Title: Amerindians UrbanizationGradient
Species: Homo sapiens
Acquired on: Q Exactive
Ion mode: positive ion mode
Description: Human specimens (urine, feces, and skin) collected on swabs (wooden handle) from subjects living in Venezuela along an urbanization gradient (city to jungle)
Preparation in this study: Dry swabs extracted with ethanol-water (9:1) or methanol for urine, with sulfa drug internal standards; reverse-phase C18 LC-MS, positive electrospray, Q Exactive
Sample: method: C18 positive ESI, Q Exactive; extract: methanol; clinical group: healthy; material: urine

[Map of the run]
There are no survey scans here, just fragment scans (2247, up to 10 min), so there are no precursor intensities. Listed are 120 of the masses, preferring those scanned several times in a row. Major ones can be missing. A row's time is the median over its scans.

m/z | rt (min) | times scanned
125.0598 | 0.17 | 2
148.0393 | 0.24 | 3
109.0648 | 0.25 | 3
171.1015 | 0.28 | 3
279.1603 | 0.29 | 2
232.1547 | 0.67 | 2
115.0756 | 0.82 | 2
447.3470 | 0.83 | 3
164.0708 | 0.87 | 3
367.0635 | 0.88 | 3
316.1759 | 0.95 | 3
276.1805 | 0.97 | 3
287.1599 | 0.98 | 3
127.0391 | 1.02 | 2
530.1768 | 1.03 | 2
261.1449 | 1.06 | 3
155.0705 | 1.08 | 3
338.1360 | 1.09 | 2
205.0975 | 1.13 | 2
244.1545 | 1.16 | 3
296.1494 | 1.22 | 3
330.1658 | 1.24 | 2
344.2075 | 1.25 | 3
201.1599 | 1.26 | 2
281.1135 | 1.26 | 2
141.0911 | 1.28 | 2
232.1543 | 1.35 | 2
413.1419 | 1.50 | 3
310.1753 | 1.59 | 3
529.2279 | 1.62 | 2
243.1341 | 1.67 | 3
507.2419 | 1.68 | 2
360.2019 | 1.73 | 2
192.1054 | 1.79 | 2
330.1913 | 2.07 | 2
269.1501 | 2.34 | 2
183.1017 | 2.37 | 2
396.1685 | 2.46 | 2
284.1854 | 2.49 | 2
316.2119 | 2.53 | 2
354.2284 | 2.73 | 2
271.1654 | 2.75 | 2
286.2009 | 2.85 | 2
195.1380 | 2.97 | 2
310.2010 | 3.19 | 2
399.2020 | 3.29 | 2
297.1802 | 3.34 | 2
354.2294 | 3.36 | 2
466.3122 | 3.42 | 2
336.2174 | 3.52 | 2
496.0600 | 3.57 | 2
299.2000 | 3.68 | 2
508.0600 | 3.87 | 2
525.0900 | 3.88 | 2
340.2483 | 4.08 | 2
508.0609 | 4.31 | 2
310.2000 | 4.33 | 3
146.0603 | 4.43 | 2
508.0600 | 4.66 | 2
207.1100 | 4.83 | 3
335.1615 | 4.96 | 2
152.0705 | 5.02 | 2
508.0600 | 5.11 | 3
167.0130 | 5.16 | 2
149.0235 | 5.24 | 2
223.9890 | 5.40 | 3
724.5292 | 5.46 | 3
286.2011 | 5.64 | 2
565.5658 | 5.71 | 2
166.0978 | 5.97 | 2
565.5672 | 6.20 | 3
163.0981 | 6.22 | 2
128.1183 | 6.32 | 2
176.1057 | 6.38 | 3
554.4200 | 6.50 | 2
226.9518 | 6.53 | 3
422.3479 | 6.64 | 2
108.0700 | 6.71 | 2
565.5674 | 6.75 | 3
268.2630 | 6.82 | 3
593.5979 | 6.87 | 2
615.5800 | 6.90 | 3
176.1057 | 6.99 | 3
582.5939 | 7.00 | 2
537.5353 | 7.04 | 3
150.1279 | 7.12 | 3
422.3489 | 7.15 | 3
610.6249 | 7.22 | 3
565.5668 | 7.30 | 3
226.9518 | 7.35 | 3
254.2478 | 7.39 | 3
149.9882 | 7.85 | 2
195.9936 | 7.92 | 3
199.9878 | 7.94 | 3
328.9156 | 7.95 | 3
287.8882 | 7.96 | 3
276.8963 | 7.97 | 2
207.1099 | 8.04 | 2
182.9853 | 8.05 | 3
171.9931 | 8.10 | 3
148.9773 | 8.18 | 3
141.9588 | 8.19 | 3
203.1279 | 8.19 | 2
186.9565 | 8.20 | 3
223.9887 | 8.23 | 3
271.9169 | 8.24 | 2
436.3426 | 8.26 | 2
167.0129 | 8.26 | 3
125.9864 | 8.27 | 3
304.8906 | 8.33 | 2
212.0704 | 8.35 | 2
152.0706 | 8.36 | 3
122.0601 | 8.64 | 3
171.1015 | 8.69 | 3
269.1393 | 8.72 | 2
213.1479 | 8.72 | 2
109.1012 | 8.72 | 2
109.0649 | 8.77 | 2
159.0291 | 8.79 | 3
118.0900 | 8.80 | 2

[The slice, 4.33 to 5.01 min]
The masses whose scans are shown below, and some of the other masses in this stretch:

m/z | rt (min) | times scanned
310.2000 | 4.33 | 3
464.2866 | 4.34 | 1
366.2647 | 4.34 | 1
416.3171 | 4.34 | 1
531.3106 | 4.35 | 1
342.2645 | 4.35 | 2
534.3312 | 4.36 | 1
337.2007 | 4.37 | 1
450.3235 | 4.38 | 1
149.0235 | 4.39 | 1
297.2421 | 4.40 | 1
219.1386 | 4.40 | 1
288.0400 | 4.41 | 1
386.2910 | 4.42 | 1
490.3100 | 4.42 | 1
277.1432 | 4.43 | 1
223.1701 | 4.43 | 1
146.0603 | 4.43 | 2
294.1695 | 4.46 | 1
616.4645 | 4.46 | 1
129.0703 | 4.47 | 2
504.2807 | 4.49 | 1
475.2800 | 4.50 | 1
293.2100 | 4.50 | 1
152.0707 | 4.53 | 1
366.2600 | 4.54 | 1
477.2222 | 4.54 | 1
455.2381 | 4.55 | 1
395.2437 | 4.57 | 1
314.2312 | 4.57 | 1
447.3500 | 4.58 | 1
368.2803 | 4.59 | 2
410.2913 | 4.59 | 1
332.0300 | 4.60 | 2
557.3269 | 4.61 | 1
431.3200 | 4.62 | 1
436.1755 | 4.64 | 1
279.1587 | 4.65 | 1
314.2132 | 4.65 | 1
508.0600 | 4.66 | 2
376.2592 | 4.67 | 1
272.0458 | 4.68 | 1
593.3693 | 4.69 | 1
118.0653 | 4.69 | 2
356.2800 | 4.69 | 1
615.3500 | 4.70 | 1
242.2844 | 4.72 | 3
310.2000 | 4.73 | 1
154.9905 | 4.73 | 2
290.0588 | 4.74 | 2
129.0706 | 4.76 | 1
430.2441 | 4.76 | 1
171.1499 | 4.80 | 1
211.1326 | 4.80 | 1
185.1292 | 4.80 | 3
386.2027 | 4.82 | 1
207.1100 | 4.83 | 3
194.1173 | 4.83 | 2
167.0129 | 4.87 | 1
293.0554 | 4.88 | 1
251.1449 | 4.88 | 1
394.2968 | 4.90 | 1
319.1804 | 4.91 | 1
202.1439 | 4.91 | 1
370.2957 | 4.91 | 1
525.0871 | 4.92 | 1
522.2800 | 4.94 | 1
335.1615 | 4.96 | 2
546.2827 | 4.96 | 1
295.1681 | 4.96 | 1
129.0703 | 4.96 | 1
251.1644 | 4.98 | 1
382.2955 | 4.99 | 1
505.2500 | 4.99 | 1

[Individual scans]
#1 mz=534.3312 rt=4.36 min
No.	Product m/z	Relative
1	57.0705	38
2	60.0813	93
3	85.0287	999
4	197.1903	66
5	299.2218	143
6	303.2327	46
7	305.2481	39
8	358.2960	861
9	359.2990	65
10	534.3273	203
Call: Low-mass fragments fit 85.0287 C4H5O2+, 60.0813 C3H10N+.

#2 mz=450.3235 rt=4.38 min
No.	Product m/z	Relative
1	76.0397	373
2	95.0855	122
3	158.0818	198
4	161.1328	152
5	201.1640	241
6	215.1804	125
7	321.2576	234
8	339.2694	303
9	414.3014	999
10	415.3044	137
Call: Level 2: Glycoursodeoxycholic acid | C26H43NO5 | [M+H]+ | CC(CCC(=O)NCC(=O)O)C1CCC2C3C(O)CC4CC(O)CCC4(C)C3CCC12C.
Assigned peaks:
76.0397 C2H6NO2+
95.0855 C7H11+
158.0818 C7H12NO3+ (piece *C(C)CCC(=O)NCC(=O)O)
161.1328 C12H17+
201.1640 C15H21+
215.1804 C16H23+
321.2576 C24H33+
339.2694 C24H35O+
414.3014 C26H40NO3+ (2 H2O lost)

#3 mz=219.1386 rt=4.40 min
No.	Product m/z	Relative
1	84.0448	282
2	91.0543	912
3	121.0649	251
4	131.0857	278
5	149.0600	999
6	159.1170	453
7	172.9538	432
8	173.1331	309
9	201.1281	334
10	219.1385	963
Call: Ion formula C14H19O2+; adduct and structure open.
Assigned peaks:
91.0543 C7H7+ (C7H12O2 lost)
121.0649 C8H9O+ (C6H10O lost)
131.0857 C10H11+ (C4H8O2 lost)
149.0600 C9H9O2+ (C5H10 lost)
159.1170 C12H15+ (C2H4O2 lost)
173.1331 C13H17+ (CH2O2 lost)
201.1281 C14H17O+ (H2O lost)
219.1385 precursor

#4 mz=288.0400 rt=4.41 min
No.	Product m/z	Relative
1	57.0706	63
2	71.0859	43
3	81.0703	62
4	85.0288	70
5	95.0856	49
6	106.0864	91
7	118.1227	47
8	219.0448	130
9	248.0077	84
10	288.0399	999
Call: Tentative composition C13H12ClNNaO3+.
Assigned peaks:
57.0706 C4H9+
81.0703 C6H9+
85.0288 C4H5O2+
95.0856 C7H11+ (C6HClNNaO3 lost)
219.0448 C12H10ClNO+•
248.0077 C10H8ClNNaO3+ (C3H4 lost)
288.0399 precursor

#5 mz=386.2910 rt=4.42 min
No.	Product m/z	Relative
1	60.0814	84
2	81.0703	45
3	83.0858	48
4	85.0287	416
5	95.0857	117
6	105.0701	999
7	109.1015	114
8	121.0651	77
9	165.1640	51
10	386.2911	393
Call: CAR 14:1;O, C21H39NO5, [M+H]+; acylcarnitine by its class-specific fragments.
Assigned peaks:
60.0814 C3H10N+
81.0703 C6H9+
83.0858 C6H11+
85.0287 C4H5O2+
95.0857 C7H11+
105.0701 C8H9+
109.1015 C8H13+
121.0651 C8H9O+
165.1640 C12H21+
386.2911 precursor

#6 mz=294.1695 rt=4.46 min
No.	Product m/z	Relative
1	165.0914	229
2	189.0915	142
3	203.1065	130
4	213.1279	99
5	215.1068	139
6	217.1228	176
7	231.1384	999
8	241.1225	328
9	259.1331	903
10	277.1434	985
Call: Ion C16H24NO4+, likely [M+NH4]+ of C16H20O4; structure open.
Chance of each structure for C16H20O4 [M+NH4]+:
CC1=C(C)C(=O)C(CCC2(C)CCC(=O)O2)=C(C)C1=O 0.24
CC(=CCC1=C(C)C(=O)C(C)=C(C)C1=O)CCC(=O)O 0.16
other 0.60
Assigned peaks:
165.0914 C10H13O2+ (C6H11NO2 lost)
189.0915 C12H13O2+ (C4H11NO2 lost)
203.1065 C13H15O2+ (C3H9NO2 lost)
213.1279 C15H17O+
215.1068 C14H15O2+
217.1228 C14H17O2+ (C2H7NO2 lost)
231.1384 C15H19O2+ (CH5NO2 lost)
241.1225 C16H17O2+ (2 H2O + NH3 lost)
259.1331 C16H19O3+ (H2O + NH3 lost)
277.1434 C16H21O4+ (NH3 lost)

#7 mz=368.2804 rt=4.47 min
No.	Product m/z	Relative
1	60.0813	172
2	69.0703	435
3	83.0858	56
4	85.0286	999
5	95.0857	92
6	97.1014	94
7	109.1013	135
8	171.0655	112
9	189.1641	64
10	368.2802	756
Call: acylcarnitine; CAR 14:2; C21H37NO4; [M+H]+. The chain is known only by its carbons and double bonds.
Assigned peaks:
60.0813 C3H10N+
69.0703 C5H9+
83.0858 C6H11+
85.0286 C4H5O2+
95.0857 C7H11+
97.1014 C7H13+
109.1013 C8H13+
171.0655 C8H11O4+ (C13H27N lost)
189.1641 C14H21+ (C7H17NO4 lost)
368.2802 precursor

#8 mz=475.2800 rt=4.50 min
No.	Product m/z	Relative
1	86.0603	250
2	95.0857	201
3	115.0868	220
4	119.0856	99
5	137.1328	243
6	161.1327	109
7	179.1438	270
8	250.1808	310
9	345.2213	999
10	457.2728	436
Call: Low-mass fragments fit 161.1327 C12H17+, 137.1328 C10H17+, 119.0856 C9H11+, 115.0868 C5H11N2O+, 95.0857 C7H11+, 86.0603 C4H8NO+.

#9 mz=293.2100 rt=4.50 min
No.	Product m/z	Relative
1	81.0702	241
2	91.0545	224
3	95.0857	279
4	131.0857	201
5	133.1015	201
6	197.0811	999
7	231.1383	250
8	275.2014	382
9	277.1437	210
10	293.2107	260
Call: Tentative composition C18H29O3+. A better scan would help confirm this.
Assigned peaks:
81.0702 C6H9+
91.0545 C7H7+
95.0857 C7H11+ (C11H18O3 lost)
131.0857 C10H11+ (C8H18O3 lost)
133.1015 C10H13+ (C8H16O3 lost)
231.1383 C15H19O2+
275.2014 C18H27O2+ (H2O lost)
293.2107 precursor

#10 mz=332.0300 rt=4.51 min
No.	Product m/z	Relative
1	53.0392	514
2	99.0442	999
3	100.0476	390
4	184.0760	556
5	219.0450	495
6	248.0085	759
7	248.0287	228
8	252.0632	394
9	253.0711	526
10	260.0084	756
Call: Mass differences fit HPO3 to 252.0632. Low-mass fragments fit 99.0442 C5H7O2+, 53.0392 C4H5+. Formula candidates: C17H9ClF2NO2+ 0.44.

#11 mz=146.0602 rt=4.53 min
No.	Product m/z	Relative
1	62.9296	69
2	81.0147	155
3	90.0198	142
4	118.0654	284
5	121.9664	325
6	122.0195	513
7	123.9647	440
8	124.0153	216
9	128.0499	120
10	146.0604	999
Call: Tentative composition C9H8NO+. Some main peaks are unassigned, so the spectrum may be mixed.

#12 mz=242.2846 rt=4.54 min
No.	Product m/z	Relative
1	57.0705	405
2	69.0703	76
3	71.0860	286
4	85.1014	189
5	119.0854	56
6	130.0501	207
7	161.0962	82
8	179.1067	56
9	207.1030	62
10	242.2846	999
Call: Ion formula C16H36N+; adduct and structure open. A better scan would help confirm this.
Assigned peaks:
57.0705 C4H9+ (C12H27N lost)
69.0703 C5H9+
71.0860 C5H11+ (C11H25N lost)
85.1014 C6H13+ (C10H23N lost)
242.2846 precursor

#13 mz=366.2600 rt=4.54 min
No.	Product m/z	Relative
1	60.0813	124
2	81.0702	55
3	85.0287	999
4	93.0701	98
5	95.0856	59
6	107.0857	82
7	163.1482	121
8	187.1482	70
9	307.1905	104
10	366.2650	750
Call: Low-mass fragments fit 163.1482 C12H19+, 107.0857 C8H11+, 95.0856 C7H11+, 93.0701 C7H9+, 85.0287 C4H5O2+, 81.0702 C6H9+, 60.0813 C3H10N+. Formula candidates: C16H36N3O6+ 0.26.

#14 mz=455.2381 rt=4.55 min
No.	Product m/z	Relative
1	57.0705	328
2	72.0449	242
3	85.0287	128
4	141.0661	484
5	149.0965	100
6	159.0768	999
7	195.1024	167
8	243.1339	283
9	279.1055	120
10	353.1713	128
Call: Low-mass fragments fit 159.0768 C6H11N2O3+, 149.0965 C10H13O+, 141.0661 C6H9N2O2+, 85.0287 C4H5O2+, 72.0449 C3H6NO+, 57.0705 C4H9+. Formula candidates: C22H35N2O8+ 0.14.

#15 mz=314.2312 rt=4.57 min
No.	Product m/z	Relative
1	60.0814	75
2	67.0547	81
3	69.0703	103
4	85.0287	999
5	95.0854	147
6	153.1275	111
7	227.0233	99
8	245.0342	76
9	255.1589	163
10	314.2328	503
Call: Level 3: CAR 10:1 | C17H31NO4 | [M+H]+.
Assigned peaks:
60.0814 C3H10N+
67.0547 C5H7+
69.0703 C5H9+
85.0287 C4H5O2+
95.0854 C7H11+
153.1275 C10H17O+ (C7H15NO3 lost)
255.1589 C14H23O4+ (C3H9N lost)
314.2328 precursor

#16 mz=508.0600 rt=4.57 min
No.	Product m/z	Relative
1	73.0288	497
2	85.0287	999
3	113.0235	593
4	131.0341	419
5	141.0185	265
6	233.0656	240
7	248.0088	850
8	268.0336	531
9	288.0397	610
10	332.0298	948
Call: Ion C20H18ClF3NO9+, likely [M+H]+ of C20H17ClF3NO9; structure open.
Chance of each structure for C20H17ClF3NO9 [M+H]+:
O=C1Nc2c(OC3OC(C(=O)O)C(O)C(O)C3O)cc(Cl)cc2C(C#CC2CC2)(C(F)(F)F)O1 0.47
O=C1Nc2cc(OC3OC(C(=O)O)C(O)C(O)C3O)c(Cl)cc2C(C#CC2CC2)(C(F)(F)F)O1 (in silico) 0.03
other 0.50
Assigned peaks:
73.0288 C3H5O2+
85.0287 C4H5O2+
113.0235 C5H5O3+
131.0341 C5H7O4+
141.0185 C6H5O4+
233.0656 C9H13O7+
332.0298 C14H10ClF3NO3+ (C6H8O6 lost)

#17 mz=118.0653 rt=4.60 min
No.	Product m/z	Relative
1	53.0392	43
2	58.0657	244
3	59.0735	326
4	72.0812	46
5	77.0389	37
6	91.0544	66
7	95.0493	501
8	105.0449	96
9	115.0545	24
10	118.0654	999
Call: Ion formula C8H8N+; adduct and structure open.

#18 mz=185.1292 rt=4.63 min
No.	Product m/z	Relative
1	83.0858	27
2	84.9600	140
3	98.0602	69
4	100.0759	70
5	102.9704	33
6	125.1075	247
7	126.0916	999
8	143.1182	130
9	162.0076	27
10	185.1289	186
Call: Ion C9H17N2O2+, likely [M+H]+ of C9H16N2O2; structure open.
Chance of each structure for C9H16N2O2 [M+H]+:
N-[3-(2-oxopyrrolidin-1-yl)propyl]acetamide, CC(=O)NCCCN1CCCC1=O 0.43
other 0.57
Assigned peaks:
98.0602 C5H8NO+ (C4H9NO lost)
100.0759 C5H10NO+ (C4H7NO lost)
125.1075 C7H13N2+ (C2H4O2 lost)
126.0916 C7H12NO+ (C2H5NO lost)
143.1182 C7H15N2O+ (C2H2O lost)
185.1289 precursor

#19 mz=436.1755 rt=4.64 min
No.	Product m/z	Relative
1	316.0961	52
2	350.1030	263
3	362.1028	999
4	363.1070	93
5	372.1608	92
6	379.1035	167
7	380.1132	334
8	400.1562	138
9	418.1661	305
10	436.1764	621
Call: Ion C25H26NO6+, likely [M+H]+ of C25H25NO6; structure open.
Assigned peaks:
316.0961 C20H14NO3+ (C5H12O3 lost)
350.1030 C20H16NO5+ (C5H10O lost)
362.1028 C21H16NO5+ (C4H10O lost)
372.1608 C24H22NO3+ (CH2O2 + H2O lost)
380.1132 C21H18NO6+ (C4H8 lost)
400.1562 C25H22NO4+ (2 H2O lost)
418.1661 C25H24NO5+ (H2O lost)
436.1764 precursor

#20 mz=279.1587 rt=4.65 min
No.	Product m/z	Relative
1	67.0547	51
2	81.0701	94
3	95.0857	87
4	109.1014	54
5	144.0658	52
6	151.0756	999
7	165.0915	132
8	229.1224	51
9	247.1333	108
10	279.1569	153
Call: Ion formula C16H23O4+; adduct and structure open.
Assigned peaks:
67.0547 C5H7+
81.0701 C6H9+ (C10H14O4 lost)
95.0857 C7H11+ (C9H12O4 lost)
109.1014 C8H13+ (C8H10O4 lost)
151.0756 C9H11O2+ (C7H12O2 lost)
165.0915 C10H13O2+ (C6H10O2 lost)
229.1224 C15H17O2+
247.1333 C15H19O3+ (CH4O lost)
279.1569 precursor

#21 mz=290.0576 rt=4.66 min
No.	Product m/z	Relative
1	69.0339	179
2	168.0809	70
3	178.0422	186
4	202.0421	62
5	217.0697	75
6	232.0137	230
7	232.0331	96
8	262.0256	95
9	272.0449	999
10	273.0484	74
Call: Low-mass fragments fit 69.0339 C4H5O+.

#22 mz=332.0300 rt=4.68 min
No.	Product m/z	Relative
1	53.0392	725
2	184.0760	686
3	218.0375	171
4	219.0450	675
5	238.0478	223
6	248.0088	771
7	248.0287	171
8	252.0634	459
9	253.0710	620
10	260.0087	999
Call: Mass differences fit HPO3 to 252.0634. Low-mass fragments fit 53.0392 C4H5+. Formula candidates: C12H15ClN3O2S2+ 0.09. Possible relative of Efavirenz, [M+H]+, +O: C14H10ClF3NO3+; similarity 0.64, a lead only.

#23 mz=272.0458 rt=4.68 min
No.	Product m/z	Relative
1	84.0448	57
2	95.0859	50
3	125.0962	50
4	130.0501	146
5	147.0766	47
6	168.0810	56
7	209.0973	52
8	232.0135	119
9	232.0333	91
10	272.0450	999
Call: Ion formula C13H10ClF3N+; adduct and structure open. Possibly formed in the source.

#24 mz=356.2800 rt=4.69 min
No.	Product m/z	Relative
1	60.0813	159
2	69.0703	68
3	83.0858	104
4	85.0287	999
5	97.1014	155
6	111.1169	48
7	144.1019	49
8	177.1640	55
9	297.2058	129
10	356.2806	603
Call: Level 3: CAR 13:1 | C20H37NO4 | [M+H]+.
Assigned peaks:
60.0813 C3H10N+
69.0703 C5H9+
83.0858 C6H11+
85.0287 C4H5O2+
97.1014 C7H13+
111.1169 C8H15+
144.1019 C7H14NO2+
177.1640 C13H21+ (C7H17NO4 lost)
297.2058 C17H29O4+ (C3H9N lost)
356.2806 precursor

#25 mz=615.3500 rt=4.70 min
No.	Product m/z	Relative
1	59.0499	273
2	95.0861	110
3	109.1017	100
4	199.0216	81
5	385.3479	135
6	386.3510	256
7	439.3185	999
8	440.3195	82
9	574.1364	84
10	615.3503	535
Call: Tentatively C=C1CCC(O)CC1=CC=C1CCCC2(C)C1CCC2C(C)CCC(OC1OC(C(=O)O)C(O)C(O)C1O)C(C)(C)O or a related isomer (C33H52O9, [M+Na]+).
Chance of each structure for C33H52O9 [M+Na]+:
C=C1CCC(O)CC1=CC=C1CCCC2(C)C1CCC2C(C)CCC(OC1OC(C(=O)O)C(O)C(O)C1O)C(C)(C)O 0.34
other 0.66
Assigned peaks:
59.0499 C3H7O+
95.0861 C7H11+
109.1017 C8H13+
199.0216 C6H8NaO6+
385.3479 C27H45O+
439.3185 C27H44NaO3+ (C6H8O6 lost)
615.3503 precursor

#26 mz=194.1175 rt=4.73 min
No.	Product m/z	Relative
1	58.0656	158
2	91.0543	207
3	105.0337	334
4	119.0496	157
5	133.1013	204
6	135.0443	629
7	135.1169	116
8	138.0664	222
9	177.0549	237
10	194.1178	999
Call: Tentative composition C11H16NO2+.
Assigned peaks:
58.0656 C3H8N+ (C8H8O2 lost)
91.0543 C7H7+ (C4H9NO2 lost)
105.0337 C7H5O+ (C4H11NO lost)
119.0496 C8H7O+ (C3H9NO lost)
133.1013 C10H13+ (CH3NO2 lost)
135.0443 C8H7O2+ (C3H9N lost)
135.1169 C10H15+ (CHNO2 lost)
194.1178 precursor

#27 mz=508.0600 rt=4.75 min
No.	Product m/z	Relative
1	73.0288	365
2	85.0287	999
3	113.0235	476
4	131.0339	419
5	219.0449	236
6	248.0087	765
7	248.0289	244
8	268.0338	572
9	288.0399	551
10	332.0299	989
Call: Ion C20H18ClF3NO9+, likely [M+H]+ of C20H17ClF3NO9; structure open.
Chance of each structure for C20H17ClF3NO9 [M+H]+:
O=C1Nc2c(OC3OC(C(=O)O)C(O)C(O)C3O)cc(Cl)cc2C(C#CC2CC2)(C(F)(F)F)O1 0.47
O=C1Nc2cc(OC3OC(C(=O)O)C(O)C(O)C3O)c(Cl)cc2C(C#CC2CC2)(C(F)(F)F)O1 (in silico) 0.03
other 0.50
Assigned peaks:
73.0288 C3H5O2+
85.0287 C4H5O2+
113.0235 C5H5O3+
131.0339 C5H7O4+
332.0299 C14H10ClF3NO3+ (C6H8O6 lost)

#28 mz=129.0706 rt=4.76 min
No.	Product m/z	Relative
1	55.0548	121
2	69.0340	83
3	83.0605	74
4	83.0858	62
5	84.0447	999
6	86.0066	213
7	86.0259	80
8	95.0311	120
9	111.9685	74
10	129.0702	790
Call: Tentative composition C10H9+. Some main peaks are unassigned, so the spectrum may be mixed.

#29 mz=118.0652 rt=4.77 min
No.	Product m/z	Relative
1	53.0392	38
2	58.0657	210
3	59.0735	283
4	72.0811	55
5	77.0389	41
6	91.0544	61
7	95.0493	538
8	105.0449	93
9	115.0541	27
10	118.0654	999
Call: Ion formula C8H8N+; adduct and structure open.

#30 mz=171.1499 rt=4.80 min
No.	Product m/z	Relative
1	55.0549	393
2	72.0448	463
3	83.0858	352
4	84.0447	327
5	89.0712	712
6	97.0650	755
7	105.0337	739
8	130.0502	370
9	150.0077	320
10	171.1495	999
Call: Ion C9H19N2O+, likely [M+H]+ of C9H18N2O; structure open. A better scan would help confirm this.
Assigned peaks:
55.0549 C4H7+ (C5H12N2O lost)
72.0448 C3H6NO+ (C6H13N lost)
83.0858 C6H11+ (C3H8N2O lost)
84.0447 C4H6NO+ (C5H13N lost)
89.0712 C3H9N2O+ (C6H10 lost)
97.0650 C6H9O+ (C3H10N2 lost)
171.1495 precursor

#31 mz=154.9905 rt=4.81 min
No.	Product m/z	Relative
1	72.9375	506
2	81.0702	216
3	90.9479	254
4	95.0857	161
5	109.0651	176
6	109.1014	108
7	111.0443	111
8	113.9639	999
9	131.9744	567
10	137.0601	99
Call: Reads as inorganic or metal-containing ion.

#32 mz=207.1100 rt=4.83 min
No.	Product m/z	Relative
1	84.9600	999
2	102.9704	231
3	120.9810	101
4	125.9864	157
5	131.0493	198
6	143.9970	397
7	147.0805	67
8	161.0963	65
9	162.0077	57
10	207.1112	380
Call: Tentative composition C9H16N2NaO2+. Another ion of the same compound would help confirm this. Some main peaks are unassigned, so the spectrum may be mixed.

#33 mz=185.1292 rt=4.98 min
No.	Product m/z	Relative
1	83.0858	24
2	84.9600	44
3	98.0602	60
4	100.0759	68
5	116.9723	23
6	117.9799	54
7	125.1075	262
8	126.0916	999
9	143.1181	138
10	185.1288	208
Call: Ion C9H17N2O2+, likely [M+H]+ of C9H16N2O2; structure open.
Chance of each structure for C9H16N2O2 [M+H]+:
N-[3-(2-oxopyrrolidin-1-yl)propyl]acetamide, CC(=O)NCCCN1CCCC1=O 0.43
other 0.57
Assigned peaks:
98.0602 C5H8NO+ (C4H9NO lost)
100.0759 C5H10NO+ (C4H7NO lost)
125.1075 C7H13N2+ (C2H4O2 lost)
126.0916 C7H12NO+ (C2H5NO lost)
143.1181 C7H15N2O+ (C2H2O lost)
185.1288 precursor

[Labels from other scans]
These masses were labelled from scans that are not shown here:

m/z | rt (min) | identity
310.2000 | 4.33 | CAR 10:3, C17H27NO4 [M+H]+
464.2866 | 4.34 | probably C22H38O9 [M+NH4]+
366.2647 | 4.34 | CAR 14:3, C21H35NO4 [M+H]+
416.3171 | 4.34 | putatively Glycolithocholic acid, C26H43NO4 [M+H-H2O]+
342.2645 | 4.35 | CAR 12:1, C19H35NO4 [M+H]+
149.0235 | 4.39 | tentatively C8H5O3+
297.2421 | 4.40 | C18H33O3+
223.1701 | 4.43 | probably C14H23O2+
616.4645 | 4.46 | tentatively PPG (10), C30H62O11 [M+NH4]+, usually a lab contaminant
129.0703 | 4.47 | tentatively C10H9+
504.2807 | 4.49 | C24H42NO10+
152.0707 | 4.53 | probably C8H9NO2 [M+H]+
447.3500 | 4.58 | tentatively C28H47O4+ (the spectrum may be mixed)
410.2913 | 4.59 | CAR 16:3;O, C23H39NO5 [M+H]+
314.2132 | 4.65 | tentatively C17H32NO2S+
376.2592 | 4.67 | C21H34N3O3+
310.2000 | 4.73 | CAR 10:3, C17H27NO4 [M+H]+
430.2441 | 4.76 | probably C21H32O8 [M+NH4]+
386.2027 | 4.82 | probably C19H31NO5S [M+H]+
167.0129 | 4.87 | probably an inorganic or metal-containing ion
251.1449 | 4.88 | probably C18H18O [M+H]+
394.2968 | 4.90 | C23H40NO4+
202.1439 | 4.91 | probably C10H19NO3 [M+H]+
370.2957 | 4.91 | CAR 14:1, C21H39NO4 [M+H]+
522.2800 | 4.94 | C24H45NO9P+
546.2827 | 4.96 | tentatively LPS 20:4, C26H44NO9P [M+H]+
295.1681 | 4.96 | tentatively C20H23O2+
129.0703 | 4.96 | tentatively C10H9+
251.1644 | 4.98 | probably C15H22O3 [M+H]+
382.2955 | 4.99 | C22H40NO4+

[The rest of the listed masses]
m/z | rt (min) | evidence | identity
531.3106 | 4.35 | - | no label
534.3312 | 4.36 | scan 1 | no label
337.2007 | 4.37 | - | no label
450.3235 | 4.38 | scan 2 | putatively Glycoursodeoxycholic acid, C26H43NO5 [M+H]+
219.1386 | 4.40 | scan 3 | C14H19O2+
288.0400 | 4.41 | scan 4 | tentatively C13H12ClNNaO3+
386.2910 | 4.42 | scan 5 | CAR 14:1;O, C21H39NO5 [M+H]+
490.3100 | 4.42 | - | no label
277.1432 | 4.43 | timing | probably [M+H]+ of the molecule that gives 294.1695 (C16H20O4)
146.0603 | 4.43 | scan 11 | tentatively C9H8NO+ (the spectrum may be mixed)
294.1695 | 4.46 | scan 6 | probably C16H20O4 [M+NH4]+
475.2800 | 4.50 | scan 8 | no label
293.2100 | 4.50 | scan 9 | tentatively C18H29O3+
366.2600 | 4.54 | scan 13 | no label
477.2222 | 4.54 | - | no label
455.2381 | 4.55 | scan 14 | no label
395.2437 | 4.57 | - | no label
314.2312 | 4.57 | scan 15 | CAR 10:1, C17H31NO4 [M+H]+
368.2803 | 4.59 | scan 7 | CAR 14:2, C21H37NO4 [M+H]+
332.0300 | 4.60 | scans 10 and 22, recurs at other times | no label (perhaps background, or a peak's tail)
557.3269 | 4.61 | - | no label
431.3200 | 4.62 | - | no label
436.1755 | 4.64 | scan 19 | probably C25H25NO6 [M+H]+
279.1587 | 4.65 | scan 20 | C16H23O4+
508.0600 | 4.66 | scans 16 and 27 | probably C20H17ClF3NO9 [M+H]+
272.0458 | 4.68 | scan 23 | probably C13H10ClF3N+
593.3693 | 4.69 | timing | probably [M+H]+ of the molecule that gives 615.3500 (C33H52O9)
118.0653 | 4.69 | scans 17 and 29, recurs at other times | probably C8H8N+ (perhaps background, or a peak's tail)
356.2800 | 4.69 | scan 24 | CAR 13:1, C20H37NO4 [M+H]+
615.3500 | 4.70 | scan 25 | tentatively C=C1CCC(O)CC1=CC=C1CCCC2(C)C1CCC2C(C)CCC(OC1OC(C(=O)O)C(O)C(O)C1O)C(C)(C)O or an isomer, C33H52O9 [M+Na]+
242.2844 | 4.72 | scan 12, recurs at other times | probably C16H36N+ (perhaps background, or a peak's tail)
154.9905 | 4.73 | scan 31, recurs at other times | probably an inorganic or metal-containing ion (perhaps background, or a peak's tail)
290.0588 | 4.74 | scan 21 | no label
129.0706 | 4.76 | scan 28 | tentatively C10H9+ (the spectrum may be mixed)
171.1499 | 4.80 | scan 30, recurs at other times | probably C9H18N2O [M+H]+ (perhaps background, or a peak's tail)
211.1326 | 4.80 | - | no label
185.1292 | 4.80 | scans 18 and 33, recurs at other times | probably C9H16N2O2 [M+H]+ (perhaps background, or a peak's tail)
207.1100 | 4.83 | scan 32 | tentatively C9H16N2NaO2+ (the spectrum may be mixed)
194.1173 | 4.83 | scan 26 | tentatively C11H16NO2+
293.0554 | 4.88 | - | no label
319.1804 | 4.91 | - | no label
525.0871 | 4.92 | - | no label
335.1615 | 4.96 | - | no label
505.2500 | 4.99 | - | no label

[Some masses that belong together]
- At 4.46 min, 2 masses probably come from one molecule, C16H20O4: 294.1695 [M+NH4]+ and 277.1432 [M+H]+.
- At 4.70 min, 2 masses probably come from one molecule, tentatively C=C1CCC(O)CC1=CC=C1CCCC2(C)C1CCC2C(C)CCC(OC1OC(C(=O)O)C(O)C(O)C1O)C(C)(C)O or an isomer (C33H52O9): 615.3500 [M+Na]+ and 593.3693 [M+H]+.